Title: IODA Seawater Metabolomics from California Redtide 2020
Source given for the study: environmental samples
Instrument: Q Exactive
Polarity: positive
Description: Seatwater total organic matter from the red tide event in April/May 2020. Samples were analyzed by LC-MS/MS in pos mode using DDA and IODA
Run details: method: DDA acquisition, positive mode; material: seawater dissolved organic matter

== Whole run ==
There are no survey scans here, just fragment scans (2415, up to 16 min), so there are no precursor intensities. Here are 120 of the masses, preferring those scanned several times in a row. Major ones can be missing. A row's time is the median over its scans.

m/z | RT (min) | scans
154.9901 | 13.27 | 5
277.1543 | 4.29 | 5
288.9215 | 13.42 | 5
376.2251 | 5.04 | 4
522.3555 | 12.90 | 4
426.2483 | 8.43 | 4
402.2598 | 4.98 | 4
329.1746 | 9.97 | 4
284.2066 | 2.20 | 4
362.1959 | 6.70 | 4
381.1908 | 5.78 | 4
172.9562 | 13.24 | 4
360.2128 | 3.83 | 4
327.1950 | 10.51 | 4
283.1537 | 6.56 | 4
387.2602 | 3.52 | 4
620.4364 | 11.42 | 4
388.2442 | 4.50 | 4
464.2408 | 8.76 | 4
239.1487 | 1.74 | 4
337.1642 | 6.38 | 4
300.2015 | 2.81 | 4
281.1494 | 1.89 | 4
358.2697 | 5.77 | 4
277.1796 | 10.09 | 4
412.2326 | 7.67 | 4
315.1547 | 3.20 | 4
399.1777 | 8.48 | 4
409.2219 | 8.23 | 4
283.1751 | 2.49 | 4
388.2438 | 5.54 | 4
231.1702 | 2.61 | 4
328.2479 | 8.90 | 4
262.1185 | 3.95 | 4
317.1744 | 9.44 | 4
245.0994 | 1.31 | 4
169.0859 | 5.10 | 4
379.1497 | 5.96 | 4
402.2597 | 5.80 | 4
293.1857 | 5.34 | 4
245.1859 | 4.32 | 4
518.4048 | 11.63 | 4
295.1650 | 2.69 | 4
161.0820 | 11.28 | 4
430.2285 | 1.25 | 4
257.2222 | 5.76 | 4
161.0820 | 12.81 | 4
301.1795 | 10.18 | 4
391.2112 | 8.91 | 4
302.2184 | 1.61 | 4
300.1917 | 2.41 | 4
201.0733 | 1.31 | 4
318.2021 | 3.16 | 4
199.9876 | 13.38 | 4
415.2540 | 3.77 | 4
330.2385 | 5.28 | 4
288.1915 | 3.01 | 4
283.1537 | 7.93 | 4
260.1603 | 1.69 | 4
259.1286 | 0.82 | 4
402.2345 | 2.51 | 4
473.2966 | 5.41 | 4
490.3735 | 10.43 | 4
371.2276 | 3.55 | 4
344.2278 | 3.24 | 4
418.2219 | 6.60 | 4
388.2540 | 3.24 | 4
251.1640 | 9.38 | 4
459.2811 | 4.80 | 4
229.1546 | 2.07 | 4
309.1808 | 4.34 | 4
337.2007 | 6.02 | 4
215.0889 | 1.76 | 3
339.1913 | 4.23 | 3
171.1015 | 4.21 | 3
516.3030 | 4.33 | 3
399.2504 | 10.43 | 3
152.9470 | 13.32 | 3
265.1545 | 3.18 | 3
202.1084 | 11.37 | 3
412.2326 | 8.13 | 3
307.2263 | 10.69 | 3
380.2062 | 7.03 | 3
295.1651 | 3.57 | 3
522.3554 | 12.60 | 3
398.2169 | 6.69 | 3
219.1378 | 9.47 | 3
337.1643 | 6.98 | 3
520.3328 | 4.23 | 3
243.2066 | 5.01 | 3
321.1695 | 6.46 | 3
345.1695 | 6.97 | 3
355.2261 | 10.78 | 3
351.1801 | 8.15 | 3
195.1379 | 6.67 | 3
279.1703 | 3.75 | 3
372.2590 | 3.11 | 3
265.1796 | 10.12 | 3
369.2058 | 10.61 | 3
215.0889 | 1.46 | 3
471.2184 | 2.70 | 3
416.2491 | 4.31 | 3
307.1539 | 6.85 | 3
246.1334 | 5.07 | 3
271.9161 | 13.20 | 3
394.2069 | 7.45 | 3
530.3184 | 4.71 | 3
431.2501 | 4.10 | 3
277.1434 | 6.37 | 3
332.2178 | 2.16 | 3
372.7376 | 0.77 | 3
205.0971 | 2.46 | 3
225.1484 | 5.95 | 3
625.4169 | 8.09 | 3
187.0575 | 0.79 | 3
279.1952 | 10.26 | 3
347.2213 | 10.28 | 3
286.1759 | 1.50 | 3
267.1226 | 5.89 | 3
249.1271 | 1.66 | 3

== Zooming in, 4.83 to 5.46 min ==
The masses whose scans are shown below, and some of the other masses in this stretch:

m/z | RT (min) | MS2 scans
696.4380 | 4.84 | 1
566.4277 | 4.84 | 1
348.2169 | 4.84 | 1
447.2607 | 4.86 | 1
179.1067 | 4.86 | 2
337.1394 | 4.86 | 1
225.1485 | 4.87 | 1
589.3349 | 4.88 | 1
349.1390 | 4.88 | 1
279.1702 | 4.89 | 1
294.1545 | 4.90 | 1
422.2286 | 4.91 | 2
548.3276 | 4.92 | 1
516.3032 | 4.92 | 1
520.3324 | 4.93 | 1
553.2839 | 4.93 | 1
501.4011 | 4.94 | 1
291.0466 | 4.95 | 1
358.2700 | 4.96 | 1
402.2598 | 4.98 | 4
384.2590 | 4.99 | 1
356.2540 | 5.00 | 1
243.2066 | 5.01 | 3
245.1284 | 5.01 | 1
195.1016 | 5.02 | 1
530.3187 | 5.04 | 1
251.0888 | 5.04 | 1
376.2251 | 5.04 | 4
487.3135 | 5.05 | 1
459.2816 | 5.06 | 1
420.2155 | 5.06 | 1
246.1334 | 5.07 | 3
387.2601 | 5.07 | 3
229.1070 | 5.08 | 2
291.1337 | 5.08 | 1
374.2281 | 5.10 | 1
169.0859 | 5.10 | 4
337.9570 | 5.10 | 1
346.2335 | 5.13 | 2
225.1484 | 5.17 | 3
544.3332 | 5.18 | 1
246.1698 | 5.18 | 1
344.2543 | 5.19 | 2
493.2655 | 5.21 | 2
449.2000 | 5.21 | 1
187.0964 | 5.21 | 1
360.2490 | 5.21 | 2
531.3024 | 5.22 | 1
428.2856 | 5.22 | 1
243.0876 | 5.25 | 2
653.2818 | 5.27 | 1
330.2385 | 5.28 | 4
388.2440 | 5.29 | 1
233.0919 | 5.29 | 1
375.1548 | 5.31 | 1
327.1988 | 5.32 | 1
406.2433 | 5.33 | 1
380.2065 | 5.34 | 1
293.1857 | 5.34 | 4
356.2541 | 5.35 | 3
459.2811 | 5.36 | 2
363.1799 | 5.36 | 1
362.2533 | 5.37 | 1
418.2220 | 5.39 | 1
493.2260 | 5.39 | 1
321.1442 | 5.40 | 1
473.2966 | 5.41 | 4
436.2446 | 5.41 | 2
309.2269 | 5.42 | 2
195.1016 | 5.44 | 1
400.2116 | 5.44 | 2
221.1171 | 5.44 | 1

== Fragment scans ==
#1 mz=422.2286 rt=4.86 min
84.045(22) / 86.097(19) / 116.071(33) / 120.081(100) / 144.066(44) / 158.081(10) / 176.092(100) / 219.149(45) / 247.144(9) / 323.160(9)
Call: Likely formula C21H31N3O6 ([M+H]+, ion C21H32N3O6+).
Peak assignments: 323.160 C16H23N2O5+ (loss of C5H9NO) | 247.144 C14H19N2O2+ | 219.149 C13H19N2O+ | 176.092 C7H14NO4+ | 158.081 C7H12NO3+ | 144.066 C6H10NO3+ | 120.081 C8H10N+ | 116.071 C5H10NO2+ | 86.097 C5H12N+ | 84.045 C4H6NO+

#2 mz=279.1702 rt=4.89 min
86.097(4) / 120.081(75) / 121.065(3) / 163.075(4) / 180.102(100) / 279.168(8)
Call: Likely formula C15H22N2O3 ([M+H]+, ion C15H23N2O3+). Class: Carboxylic acids and derivatives.
Peak assignments: 279.168 C15H23N2O3+ precursor | 180.102 C10H14NO2+ (loss of C5H9NO) | 163.075 C10H11O2+ | 120.081 C8H10N+ | 86.097 C5H12N+
Chance of each structure for C15H22N2O3 [M+H]+: COC(=O)C(Cc1ccccc1)NC(=O)C(N)C(C)C (19%) | something else (81%)

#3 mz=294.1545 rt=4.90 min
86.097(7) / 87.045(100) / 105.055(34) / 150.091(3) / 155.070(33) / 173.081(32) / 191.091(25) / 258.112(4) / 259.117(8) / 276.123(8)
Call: Tentatively 3R-[3R-(3R-Hydroxybutyryloxy)-butyryloxy)buteric acid, CC(O)CC(=O)OC(C)CC(=O)OC(C)CC(=O)O (C12H20O7, [M+NH4]+). Class: Carboxylic acids and derivatives.
Peak assignments: 259.117 C12H19O6+ (loss of H2O + NH3) | 191.091 C8H15O5+ | 173.081 C8H13O4+ | 155.070 C8H11O3+ | 105.055 C4H9O3+ | 87.045 C4H7O2+
Chance of each structure for C12H20O7 [M+NH4]+: 3R-[3R-(3R-Hydroxybutyryloxy)-butyryloxy)buteric acid, CC(O)CC(=O)OC(C)CC(=O)OC(C)CC(=O)O (69%) | something else (31%)

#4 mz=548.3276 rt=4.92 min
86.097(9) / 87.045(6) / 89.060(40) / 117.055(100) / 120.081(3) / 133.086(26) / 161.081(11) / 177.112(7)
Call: Ion formula C23H50NO13+; adduct and structure open. Class: Carboxylic acids and derivatives.
Peak assignments: 177.112 C8H17O4+ | 161.081 C7H13O4+ | 117.055 C5H9O3+ | 89.060 C4H9O2+ | 87.045 C4H7O2+

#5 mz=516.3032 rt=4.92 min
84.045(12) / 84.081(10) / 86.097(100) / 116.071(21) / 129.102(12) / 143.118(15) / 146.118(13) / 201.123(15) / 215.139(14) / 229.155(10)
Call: Best ion formula, uncertain: C23H42N5O8+.
Peak assignments: 229.155 C11H21N2O3+ | 215.139 C10H19N2O3+ | 201.123 C9H17N2O3+ | 146.118 C7H16NO2+ | 143.118 C7H15N2O+ | 129.102 C6H13N2O+ | 116.071 C5H10NO2+ | 86.097 C5H12N+ | 84.081 C5H10N+ | 84.045 C4H6NO+

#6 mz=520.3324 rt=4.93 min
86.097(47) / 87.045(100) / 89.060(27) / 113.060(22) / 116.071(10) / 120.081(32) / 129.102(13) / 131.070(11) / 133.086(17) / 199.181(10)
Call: Best ion formula, uncertain: C22H50NO12+. Class: Organooxygen compounds.
Peak assignments: 131.070 C6H11O3+ | 113.060 C6H9O2+ | 89.060 C4H9O2+ | 87.045 C4H7O2+

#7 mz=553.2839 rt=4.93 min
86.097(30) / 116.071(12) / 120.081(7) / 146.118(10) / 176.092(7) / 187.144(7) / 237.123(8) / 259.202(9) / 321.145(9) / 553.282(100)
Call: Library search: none. No confident formula. Low-mass fragments fit 146.118 C7H16NO2+, 120.081 C8H10N+, 116.071 C5H10NO2+. Often a marker: 120.081 (phenylalanine immonium); isomers are possible.

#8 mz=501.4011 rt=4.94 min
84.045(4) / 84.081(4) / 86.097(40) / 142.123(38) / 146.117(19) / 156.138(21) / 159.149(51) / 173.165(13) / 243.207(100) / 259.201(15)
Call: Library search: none. Candidate ion formulas, none certain: C26H53N4O5+ 0.21. Low-mass fragments fit 173.165 C9H21N2O+, 159.149 C8H19N2O+, 156.138 C9H18NO+, 146.117 C7H16NO2+, 142.123 C8H16NO+, 86.097 C5H12N+. Often a marker: 86.097 (leucine or isoleucine immonium); isomers are possible.

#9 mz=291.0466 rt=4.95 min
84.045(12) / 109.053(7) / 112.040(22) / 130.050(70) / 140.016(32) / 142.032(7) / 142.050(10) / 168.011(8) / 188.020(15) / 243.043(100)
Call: Likely formula C10H14N2O4S2 ([M+H]+, ion C10H15N2O4S2+). Class: Carboxylic acids and derivatives.
Peak assignments: 243.043 C9H11N2O4S+ (loss of CH4S) | 188.020 C7H10NOS2+ | 168.011 C7H6NO2S+ | 142.050 C6H8NO3+ | 142.032 C6H8NOS+ | 140.016 C6H6NOS+ | 130.050 C5H8NO3+ | 112.040 C5H6NO2+ | 84.045 C4H6NO+

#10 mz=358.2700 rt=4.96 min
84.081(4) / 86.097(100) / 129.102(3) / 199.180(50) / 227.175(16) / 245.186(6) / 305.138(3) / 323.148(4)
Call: Likely formula C18H35N3O4 ([M+H]+, ion C18H36N3O4+).
Peak assignments: 245.186 C12H25N2O3+ | 227.175 C12H23N2O2+ | 199.180 C11H23N2O+ | 86.097 C5H12N+
Chance of each structure for C18H35N3O4 [M+H]+: Leu-leu-leu, CC(C)CC(N)C(=O)NC(CC(C)C)C(=O)NC(CC(C)C)C(=O)O (15%) | Ile-Ile-Ile, CCC(C)C(N)C(=O)NC(C(=O)NC(C(=O)O)C(C)CC)C(C)CC (4%) | something else (81%)

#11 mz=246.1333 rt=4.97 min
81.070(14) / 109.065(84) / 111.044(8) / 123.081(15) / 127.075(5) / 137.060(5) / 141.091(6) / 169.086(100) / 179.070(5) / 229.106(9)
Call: Likely formula C11H16O5 ([M+NH4]+, ion C11H20NO5+).
Peak assignments: 229.106 C11H17O5+ (loss of NH3) | 179.070 C10H11O3+ | 169.086 C9H13O3+ (loss of C2H7NO2) | 141.091 C8H13O2+ | 137.060 C8H9O2+ | 127.075 C7H11O2+ | 123.081 C8H11O+ | 111.044 C6H7O2+ | 109.065 C7H9O+ | 81.070 C6H9+

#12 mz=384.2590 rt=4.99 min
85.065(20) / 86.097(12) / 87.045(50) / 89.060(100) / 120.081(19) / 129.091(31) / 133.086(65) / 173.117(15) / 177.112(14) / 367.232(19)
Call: Likely formula C17H34O8 ([M+NH4]+, ion C17H38NO8+). Class: Organooxygen compounds.
Peak assignments: 367.232 C17H35O8+ (loss of NH3) | 177.112 C8H17O4+ | 173.117 C9H17O3+ | 129.091 C7H13O2+ | 89.060 C4H9O2+ | 87.045 C4H7O2+ | 85.065 C5H9O+
Chance of each structure for C17H34O8 [M+NH4]+: C=CCOCCOCCOCCOCCOCCOCCOCCO (45%) | C=C(C)OCCOCCOCCOCCOCCOCCOCCO (3%) | something else (52%)

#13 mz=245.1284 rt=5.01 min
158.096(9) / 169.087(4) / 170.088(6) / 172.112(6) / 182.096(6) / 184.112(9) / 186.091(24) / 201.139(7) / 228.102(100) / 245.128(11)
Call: Ion formula C14H17N2O2+; adduct and structure open. Class: Indoles and derivatives.
Peak assignments: 245.128 C14H17N2O2+ precursor | 228.102 C14H14NO2+ (loss of NH3) | 201.139 C13H17N2+ (loss of CO2) | 186.091 C12H12NO+ (loss of C2H5NO) | 184.112 C13H14N+ (loss of CH3NO2) | 182.096 C13H12N+ (loss of CH5NO2) | 172.112 C12H14N+ (loss of C2H3NO2) | 158.096 C11H12N+ (loss of C3H5NO2)

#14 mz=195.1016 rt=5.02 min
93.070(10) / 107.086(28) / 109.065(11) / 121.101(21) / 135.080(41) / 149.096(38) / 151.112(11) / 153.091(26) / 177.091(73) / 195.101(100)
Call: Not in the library, but it fragments like Terrecyclic Acid (C=C1C(=O)CC2C3CCC(C(=O)O)C12CC3(C)C) offset by -54.0470 = -C4H6. Ion C11H15O3+, neutral C11H14O3. The link is tentative.
Peak assignments: 195.101 C11H15O3+ precursor | 177.091 C11H13O2+ (loss of H2O) | 153.091 C9H13O2+ (loss of C2H2O) | 149.096 C10H13O+ (loss of CH2O2) | 109.065 C7H9O+ (loss of C4H6O2) | 107.086 C8H11+ (loss of C3H4O3) | 93.070 C7H9+

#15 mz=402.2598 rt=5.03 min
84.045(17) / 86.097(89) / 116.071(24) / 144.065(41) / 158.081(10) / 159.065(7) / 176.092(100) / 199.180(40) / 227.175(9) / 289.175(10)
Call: Likely formula C19H35N3O6 ([M+H]+, ion C19H36N3O6+). Class: Polypeptides.
Peak assignments: 289.175 C13H25N2O5+ | 227.175 C12H23N2O2+ | 199.180 C11H23N2O+ | 176.092 C7H14NO4+ | 159.065 C7H11O4+ | 158.081 C7H12NO3+ | 144.065 C6H10NO3+ | 116.071 C5H10NO2+ | 86.097 C5H12N+ | 84.045 C4H6NO+

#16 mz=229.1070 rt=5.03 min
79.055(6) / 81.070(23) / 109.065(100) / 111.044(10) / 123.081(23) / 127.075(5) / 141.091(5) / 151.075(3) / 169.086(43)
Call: Elutes with scan 11, and the two masses fit one molecule, C11H16O5, as [M+NH4]+ there and [M+H]+ here. So this ion is probably C11H17O5+.
Peak assignments: 169.086 C9H13O3+ (loss of C2H4O2) | 141.091 C8H13O2+ (loss of C3H4O3) | 127.075 C7H11O2+ | 123.081 C8H11O+ | 111.044 C6H7O2+ | 109.065 C7H9O+ | 81.070 C6H9+ | 79.055 C6H7+

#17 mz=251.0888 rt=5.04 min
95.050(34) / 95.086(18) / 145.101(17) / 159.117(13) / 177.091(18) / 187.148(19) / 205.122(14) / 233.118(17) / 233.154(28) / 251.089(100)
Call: Appears at about the same time as scan 11, and together they fit one molecule, C11H16O5, as [M+NH4]+ there and [M+Na]+ here. Going by this scan only: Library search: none. No confident formula. Low-mass fragments fit 95.086 C7H11+, 95.050 C6H7O+.

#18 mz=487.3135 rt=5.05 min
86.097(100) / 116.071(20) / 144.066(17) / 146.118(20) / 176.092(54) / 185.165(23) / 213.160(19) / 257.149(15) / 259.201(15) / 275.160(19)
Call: Best ion formula, uncertain: C23H43N4O7+.
Peak assignments: 275.160 C12H23N2O5+ | 259.201 C13H27N2O3+ | 257.149 C12H21N2O4+ | 213.160 C11H21N2O2+ | 185.165 C10H21N2O+ | 176.092 C7H14NO4+ | 146.118 C7H16NO2+ | 144.066 C6H10NO3+ | 116.071 C5H10NO2+ | 86.097 C5H12N+

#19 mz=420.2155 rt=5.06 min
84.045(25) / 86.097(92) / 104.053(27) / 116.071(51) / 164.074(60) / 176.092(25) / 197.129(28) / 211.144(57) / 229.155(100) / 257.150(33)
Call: Likely formula C18H33N3O6S ([M+H]+, ion C18H34N3O6S+).
Peak assignments: 257.150 C12H21N2O4+ | 229.155 C11H21N2O3+ | 211.144 C11H19N2O2+ | 197.129 C10H17N2O2+ | 176.092 C7H14NO4+ | 164.074 C6H14NO2S+ | 116.071 C5H10NO2+ | 104.053 C4H10NS+ | 86.097 C5H12N+ | 84.045 C4H6NO+

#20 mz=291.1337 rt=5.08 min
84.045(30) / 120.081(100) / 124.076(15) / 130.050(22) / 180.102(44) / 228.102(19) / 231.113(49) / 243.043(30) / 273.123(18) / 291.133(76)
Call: Ion formula C15H19N2O4+; adduct and structure open. Class: Carboxylic acids and derivatives.
Peak assignments: 291.133 C15H19N2O4+ precursor | 273.123 C15H17N2O3+ (loss of H2O) | 231.113 C13H15N2O2+ (loss of C2H4O2) | 228.102 C14H14NO2+ (loss of CH5NO2) | 180.102 C10H14NO2+ | 130.050 C5H8NO3+ | 124.076 C7H10NO+ | 120.081 C8H10N+ | 84.045 C4H6NO+

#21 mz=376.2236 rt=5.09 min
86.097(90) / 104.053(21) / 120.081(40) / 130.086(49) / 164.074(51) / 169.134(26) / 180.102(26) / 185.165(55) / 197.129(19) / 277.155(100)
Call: Likely formula C20H29N3O4 ([M+H]+, ion C20H30N3O4+). A better scan would help confirm this.
Peak assignments: 277.155 C15H21N2O3+ (loss of C5H9NO) | 197.129 C10H17N2O2+ | 185.165 C10H21N2O+ | 180.102 C10H14NO2+ | 169.134 C9H17N2O+ | 130.086 C6H12NO2+ | 120.081 C8H10N+ | 86.097 C5H12N+
Chance of each structure for C20H29N3O4 [M+H]+: COC(=O)C(Cc1ccccc1)NC(=O)C(NC(=O)C1CCCN1)C(C)C (in silico) (6%) | COC(=O)C(Cc1ccccc1)NC(=O)C1CCCN1C(=O)C(N)C(C)C (in silico) (4%) | something else (90%)

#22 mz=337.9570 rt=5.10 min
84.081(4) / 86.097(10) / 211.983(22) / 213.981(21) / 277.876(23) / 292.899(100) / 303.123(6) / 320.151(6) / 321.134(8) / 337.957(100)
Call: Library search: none. No confident formula. Neutral losses: C2H7N to 292.899. Low-mass fragments fit 86.097 C5H12N+.

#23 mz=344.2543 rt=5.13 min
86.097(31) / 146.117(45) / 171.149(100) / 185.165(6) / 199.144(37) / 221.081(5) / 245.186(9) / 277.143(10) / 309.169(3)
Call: Likely formula C17H33N3O4 ([M+H]+, ion C17H34N3O4+). Class: Polypeptides.
Peak assignments: 245.186 C12H25N2O3+ (loss of C5H9NO) | 199.144 C10H19N2O2+ | 185.165 C10H21N2O+ | 171.149 C9H19N2O+ | 146.117 C7H16NO2+ | 86.097 C5H12N+

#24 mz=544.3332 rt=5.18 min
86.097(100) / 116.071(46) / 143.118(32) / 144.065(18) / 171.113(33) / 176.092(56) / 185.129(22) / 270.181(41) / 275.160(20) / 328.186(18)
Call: Likely formula C25H45N5O8 ([M+H]+, ion C25H46N5O8+). A better scan would help confirm this.
Peak assignments: 328.186 C15H26N3O5+ | 275.160 C12H23N2O5+ | 270.181 C13H24N3O3+ | 185.129 C9H17N2O2+ | 176.092 C7H14NO4+ | 171.113 C8H15N2O2+ | 144.065 C6H10NO3+ | 143.118 C7H15N2O+ | 116.071 C5H10NO2+ | 86.097 C5H12N+

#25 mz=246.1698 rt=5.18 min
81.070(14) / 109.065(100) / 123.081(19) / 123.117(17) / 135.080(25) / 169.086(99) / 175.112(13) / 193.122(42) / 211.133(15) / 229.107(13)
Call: Ion formula C12H24NO4+; adduct and structure open.
Peak assignments: 211.133 C12H19O3+ (loss of H2O + NH3) | 193.122 C12H17O2+ (loss of 2 H2O + NH3) | 175.112 C12H15O+ | 169.086 C9H13O3+ | 123.117 C9H15+ | 123.081 C8H11O+ | 109.065 C7H9O+ | 81.070 C6H9+

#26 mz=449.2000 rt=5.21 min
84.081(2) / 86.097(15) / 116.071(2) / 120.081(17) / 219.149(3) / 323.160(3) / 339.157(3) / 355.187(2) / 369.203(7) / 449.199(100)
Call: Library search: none. No confident formula. Low-mass fragments fit 120.081 C8H10N+, 116.071 C5H10NO2+, 86.097 C5H12N+, 84.081 C5H10N+. Often a marker: 120.081 (phenylalanine immonium), 86.097 (leucine or isoleucine immonium); isomers are possible.

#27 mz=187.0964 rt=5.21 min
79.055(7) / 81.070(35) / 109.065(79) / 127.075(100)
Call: Ion formula C9H15O4+; adduct and structure open.
Peak assignments: 127.075 C7H11O2+ (loss of C2H4O2) | 109.065 C7H9O+ (loss of C2H6O3) | 81.070 C6H9+ | 79.055 C6H7+

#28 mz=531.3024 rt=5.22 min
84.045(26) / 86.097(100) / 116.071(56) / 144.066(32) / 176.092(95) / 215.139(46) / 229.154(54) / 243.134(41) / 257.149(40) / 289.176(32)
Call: Likely formula C24H42N4O9 ([M+H]+, ion C24H43N4O9+).
Peak assignments: 289.176 C13H25N2O5+ | 257.149 C12H21N2O4+ | 243.134 C11H19N2O4+ | 229.154 C11H21N2O3+ | 215.139 C10H19N2O3+ | 176.092 C7H14NO4+ | 144.066 C6H10NO3+ | 116.071 C5H10NO2+ | 86.097 C5H12N+ | 84.045 C4H6NO+

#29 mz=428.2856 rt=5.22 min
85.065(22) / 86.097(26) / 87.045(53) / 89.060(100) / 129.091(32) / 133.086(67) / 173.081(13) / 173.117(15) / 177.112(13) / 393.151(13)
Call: Ion formula C19H42NO9+; adduct and structure open. Class: Organooxygen compounds.
Peak assignments: 177.112 C8H17O4+ | 173.117 C9H17O3+ | 173.081 C8H13O4+ | 129.091 C7H13O2+ | 89.060 C4H9O2+ | 87.045 C4H7O2+ | 85.065 C5H9O+

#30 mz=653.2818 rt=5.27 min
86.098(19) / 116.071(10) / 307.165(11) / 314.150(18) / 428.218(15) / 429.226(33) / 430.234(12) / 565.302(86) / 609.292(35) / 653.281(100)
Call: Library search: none. No confident formula. Neutral losses: CO2 to 609.292. Low-mass fragments fit 116.071 C5H10NO2+.

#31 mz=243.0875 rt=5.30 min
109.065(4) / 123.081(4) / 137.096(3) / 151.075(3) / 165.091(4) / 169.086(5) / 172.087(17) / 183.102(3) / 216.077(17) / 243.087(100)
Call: Likely lumichrome, Cc1cc2nc3[nH]c(=O)[nH]c(=O)c3nc2cc1C or a close isomer (C12H10N4O2, [M+H]+).

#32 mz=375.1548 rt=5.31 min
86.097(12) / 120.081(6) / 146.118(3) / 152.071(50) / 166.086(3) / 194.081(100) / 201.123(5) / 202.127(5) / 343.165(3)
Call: Likely formula C19H22N2O6 ([M+H]+, ion C19H23N2O6+).
Peak assignments: 201.123 C9H17N2O3+ | 194.081 C10H12NO3+ | 152.071 C8H10NO2+ | 120.081 C8H10N+ | 86.097 C5H12N+
Chance of each structure for C19H22N2O6 [M+H]+: Cc1c(C=O)[nH]c(Cc2[nH]c(C=O)c(C)c2CCC(=O)O)c1CCC(=O)O (46%) | Cc1c(Cc2[nH]c(C=O)c(CCC(=O)O)c2C)[nH]c(C=O)c1CCC(=O)O (in silico) (3%) | something else (51%)

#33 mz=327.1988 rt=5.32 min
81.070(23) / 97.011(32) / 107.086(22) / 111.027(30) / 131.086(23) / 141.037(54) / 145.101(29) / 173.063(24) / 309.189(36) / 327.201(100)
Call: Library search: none. No confident formula. Neutral losses: H2O to 309.189. Low-mass fragments fit 107.086 C8H11+, 81.070 C6H9+.

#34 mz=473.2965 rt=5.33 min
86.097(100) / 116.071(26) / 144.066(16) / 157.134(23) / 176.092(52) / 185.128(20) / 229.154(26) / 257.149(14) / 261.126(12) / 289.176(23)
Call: Likely formula C22H40N4O7 ([M+H]+, ion C22H41N4O7+). A better scan would help confirm this.
Peak assignments: 289.176 C13H25N2O5+ | 257.149 C12H21N2O4+ | 229.154 C11H21N2O3+ | 185.128 C9H17N2O2+ | 176.092 C7H14NO4+ | 157.134 C8H17N2O+ | 144.066 C6H10NO3+ | 116.071 C5H10NO2+ | 86.097 C5H12N+

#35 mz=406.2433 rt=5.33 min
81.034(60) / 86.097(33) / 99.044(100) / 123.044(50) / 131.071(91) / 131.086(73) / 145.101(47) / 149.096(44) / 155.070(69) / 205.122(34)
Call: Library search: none. No confident formula. Low-mass fragments fit 155.070 C8H11O3+, 149.096 C10H13O+, 123.044 C7H7O2+, 99.044 C5H7O2+, 86.097 C5H12N+. Often a marker: 86.097 (leucine or isoleucine immonium); isomers are possible.

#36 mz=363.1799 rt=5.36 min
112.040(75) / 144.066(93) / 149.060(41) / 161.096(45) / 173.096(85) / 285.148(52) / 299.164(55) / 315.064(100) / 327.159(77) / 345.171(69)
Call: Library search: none. No confident formula. Neutral losses: H2O to 345.171, 2 H2O to 327.159, CH2O2 + H2O to 299.164. Low-mass fragments fit 161.096 C11H13O+, 144.066 C6H10NO3+, 112.040 C5H6NO2+.

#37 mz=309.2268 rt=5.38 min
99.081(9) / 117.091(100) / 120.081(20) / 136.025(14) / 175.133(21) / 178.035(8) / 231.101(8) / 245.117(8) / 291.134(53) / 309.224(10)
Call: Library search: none. No confident formula. Low-mass fragments fit 120.081 C8H10N+, 117.091 C6H13O2+, 99.081 C6H11O+. Often a marker: 120.081 (phenylalanine immonium); isomers are possible.

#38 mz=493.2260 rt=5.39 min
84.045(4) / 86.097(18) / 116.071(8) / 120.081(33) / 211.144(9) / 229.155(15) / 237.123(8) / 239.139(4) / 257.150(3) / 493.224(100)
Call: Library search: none. No confident formula. Low-mass fragments fit 120.081 C8H10N+, 116.071 C5H10NO2+, 86.097 C5H12N+, 84.045 C4H6NO+. Often a marker: 120.081 (phenylalanine immonium), 86.097 (leucine or isoleucine immonium); isomers are possible.

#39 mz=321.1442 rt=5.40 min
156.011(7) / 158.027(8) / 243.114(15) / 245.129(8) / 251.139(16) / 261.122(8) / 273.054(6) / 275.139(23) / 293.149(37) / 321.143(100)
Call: Best ion formula, uncertain: C16H21N2O5+. May be an in-source fragment.
Peak assignments: 321.143 C16H21N2O5+ precursor | 293.149 C15H21N2O4+ (loss of CO) | 275.139 C15H19N2O3+ (loss of CH2O2) | 251.139 C13H19N2O3+ (loss of C3H2O2) | 245.129 C14H17N2O2+ (loss of C2H4O3)

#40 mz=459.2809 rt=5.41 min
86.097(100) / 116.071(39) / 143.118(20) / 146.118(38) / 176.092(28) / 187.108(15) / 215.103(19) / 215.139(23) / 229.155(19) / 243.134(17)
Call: Best ion formula, uncertain: C21H39N4O7+.
Peak assignments: 243.134 C11H19N2O4+ | 229.155 C11H21N2O3+ | 215.139 C10H19N2O3+ | 215.103 C9H15N2O4+ | 187.108 C8H15N2O3+ | 176.092 C7H14NO4+ | 146.118 C7H16NO2+ | 143.118 C7H15N2O+ | 116.071 C5H10NO2+ | 86.097 C5H12N+

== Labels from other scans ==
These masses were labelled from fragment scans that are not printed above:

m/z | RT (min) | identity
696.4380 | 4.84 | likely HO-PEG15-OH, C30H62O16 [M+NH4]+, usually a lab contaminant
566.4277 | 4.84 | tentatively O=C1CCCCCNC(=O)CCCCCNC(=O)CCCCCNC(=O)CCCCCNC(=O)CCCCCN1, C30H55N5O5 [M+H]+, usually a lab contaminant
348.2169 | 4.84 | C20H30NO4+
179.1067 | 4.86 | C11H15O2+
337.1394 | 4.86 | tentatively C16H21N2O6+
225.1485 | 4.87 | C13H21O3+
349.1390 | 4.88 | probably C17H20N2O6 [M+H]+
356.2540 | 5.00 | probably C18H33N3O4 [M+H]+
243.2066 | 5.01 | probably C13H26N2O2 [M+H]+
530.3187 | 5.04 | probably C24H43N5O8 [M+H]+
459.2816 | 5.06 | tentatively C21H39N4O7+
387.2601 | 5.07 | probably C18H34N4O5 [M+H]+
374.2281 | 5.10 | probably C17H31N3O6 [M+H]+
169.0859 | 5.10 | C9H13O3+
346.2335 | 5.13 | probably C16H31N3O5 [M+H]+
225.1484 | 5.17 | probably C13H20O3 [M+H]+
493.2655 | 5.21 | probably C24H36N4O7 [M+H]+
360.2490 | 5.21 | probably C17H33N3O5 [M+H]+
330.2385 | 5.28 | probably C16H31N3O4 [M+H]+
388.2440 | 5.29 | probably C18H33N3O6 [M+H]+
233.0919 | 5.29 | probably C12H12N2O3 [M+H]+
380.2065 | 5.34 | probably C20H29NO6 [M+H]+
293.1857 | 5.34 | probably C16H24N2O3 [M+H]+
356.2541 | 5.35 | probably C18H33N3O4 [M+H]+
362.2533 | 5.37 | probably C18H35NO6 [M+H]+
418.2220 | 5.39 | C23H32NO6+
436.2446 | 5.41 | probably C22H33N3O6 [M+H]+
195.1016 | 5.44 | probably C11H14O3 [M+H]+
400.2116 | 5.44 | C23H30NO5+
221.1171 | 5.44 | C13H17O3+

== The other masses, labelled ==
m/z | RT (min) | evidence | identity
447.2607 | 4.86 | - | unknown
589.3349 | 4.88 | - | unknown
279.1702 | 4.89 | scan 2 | probably C15H22N2O3 [M+H]+
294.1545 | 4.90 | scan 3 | tentatively 3R-[3R-(3R-Hydroxybutyryloxy)-butyryloxy)buteric acid, C12H20O7 [M+NH4]+
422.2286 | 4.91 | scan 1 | probably C21H31N3O6 [M+H]+
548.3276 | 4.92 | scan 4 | C23H50NO13+, in a PEG-type series, so probably a contaminant
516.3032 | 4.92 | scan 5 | tentatively C23H42N5O8+
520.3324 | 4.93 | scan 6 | tentatively C22H50NO12+, in a PEG-type series, so probably a contaminant
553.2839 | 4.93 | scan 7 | unknown
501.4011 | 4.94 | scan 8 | unknown
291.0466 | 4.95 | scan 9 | probably C10H14N2O4S2 [M+H]+
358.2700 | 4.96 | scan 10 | probably C18H35N3O4 [M+H]+
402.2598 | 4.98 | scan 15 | probably C19H35N3O6 [M+H]+
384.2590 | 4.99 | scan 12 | probably C17H34O8 [M+NH4]+
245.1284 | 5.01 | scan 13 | C14H17N2O2+
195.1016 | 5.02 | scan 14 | C11H15O3+
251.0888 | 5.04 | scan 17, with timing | probably [M+Na]+ of the molecule that gives 229.1070 (C11H16O5)
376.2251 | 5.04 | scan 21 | probably C20H29N3O4 [M+H]+
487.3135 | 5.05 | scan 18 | tentatively C23H43N4O7+
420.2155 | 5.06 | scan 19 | probably C18H33N3O6S [M+H]+
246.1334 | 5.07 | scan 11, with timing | probably [M+NH4]+ of the molecule that gives 229.1070 (C11H16O5)
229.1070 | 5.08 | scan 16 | probably C11H16O5 [M+H]+
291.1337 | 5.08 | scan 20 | C15H19N2O4+
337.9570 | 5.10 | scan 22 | unknown
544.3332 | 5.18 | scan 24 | probably C25H45N5O8 [M+H]+
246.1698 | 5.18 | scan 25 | C12H24NO4+
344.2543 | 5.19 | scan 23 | probably C17H33N3O4 [M+H]+
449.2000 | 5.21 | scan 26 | unknown
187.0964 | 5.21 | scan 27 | C9H15O4+
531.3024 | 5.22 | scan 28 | probably C24H42N4O9 [M+H]+
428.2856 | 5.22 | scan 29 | C19H42NO9+
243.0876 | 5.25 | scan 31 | likely lumichrome or an isomer, C12H10N4O2 [M+H]+
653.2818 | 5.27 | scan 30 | unknown
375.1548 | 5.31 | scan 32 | probably C19H22N2O6 [M+H]+
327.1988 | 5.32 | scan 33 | unknown
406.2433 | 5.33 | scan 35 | unknown
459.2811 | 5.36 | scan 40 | tentatively C21H39N4O7+
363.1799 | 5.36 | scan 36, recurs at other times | unknown (perhaps background, or a peak's tail)
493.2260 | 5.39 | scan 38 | unknown
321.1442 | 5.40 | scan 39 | tentatively C16H21N2O5+
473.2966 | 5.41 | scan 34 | probably C22H40N4O7 [M+H]+
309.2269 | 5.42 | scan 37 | unknown

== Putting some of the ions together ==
- At 5.08 min, 3 masses probably come from one molecule, C11H16O5: 229.1070 [M+H]+, 251.0888 [M+Na]+ and 246.1334 [M+NH4]+.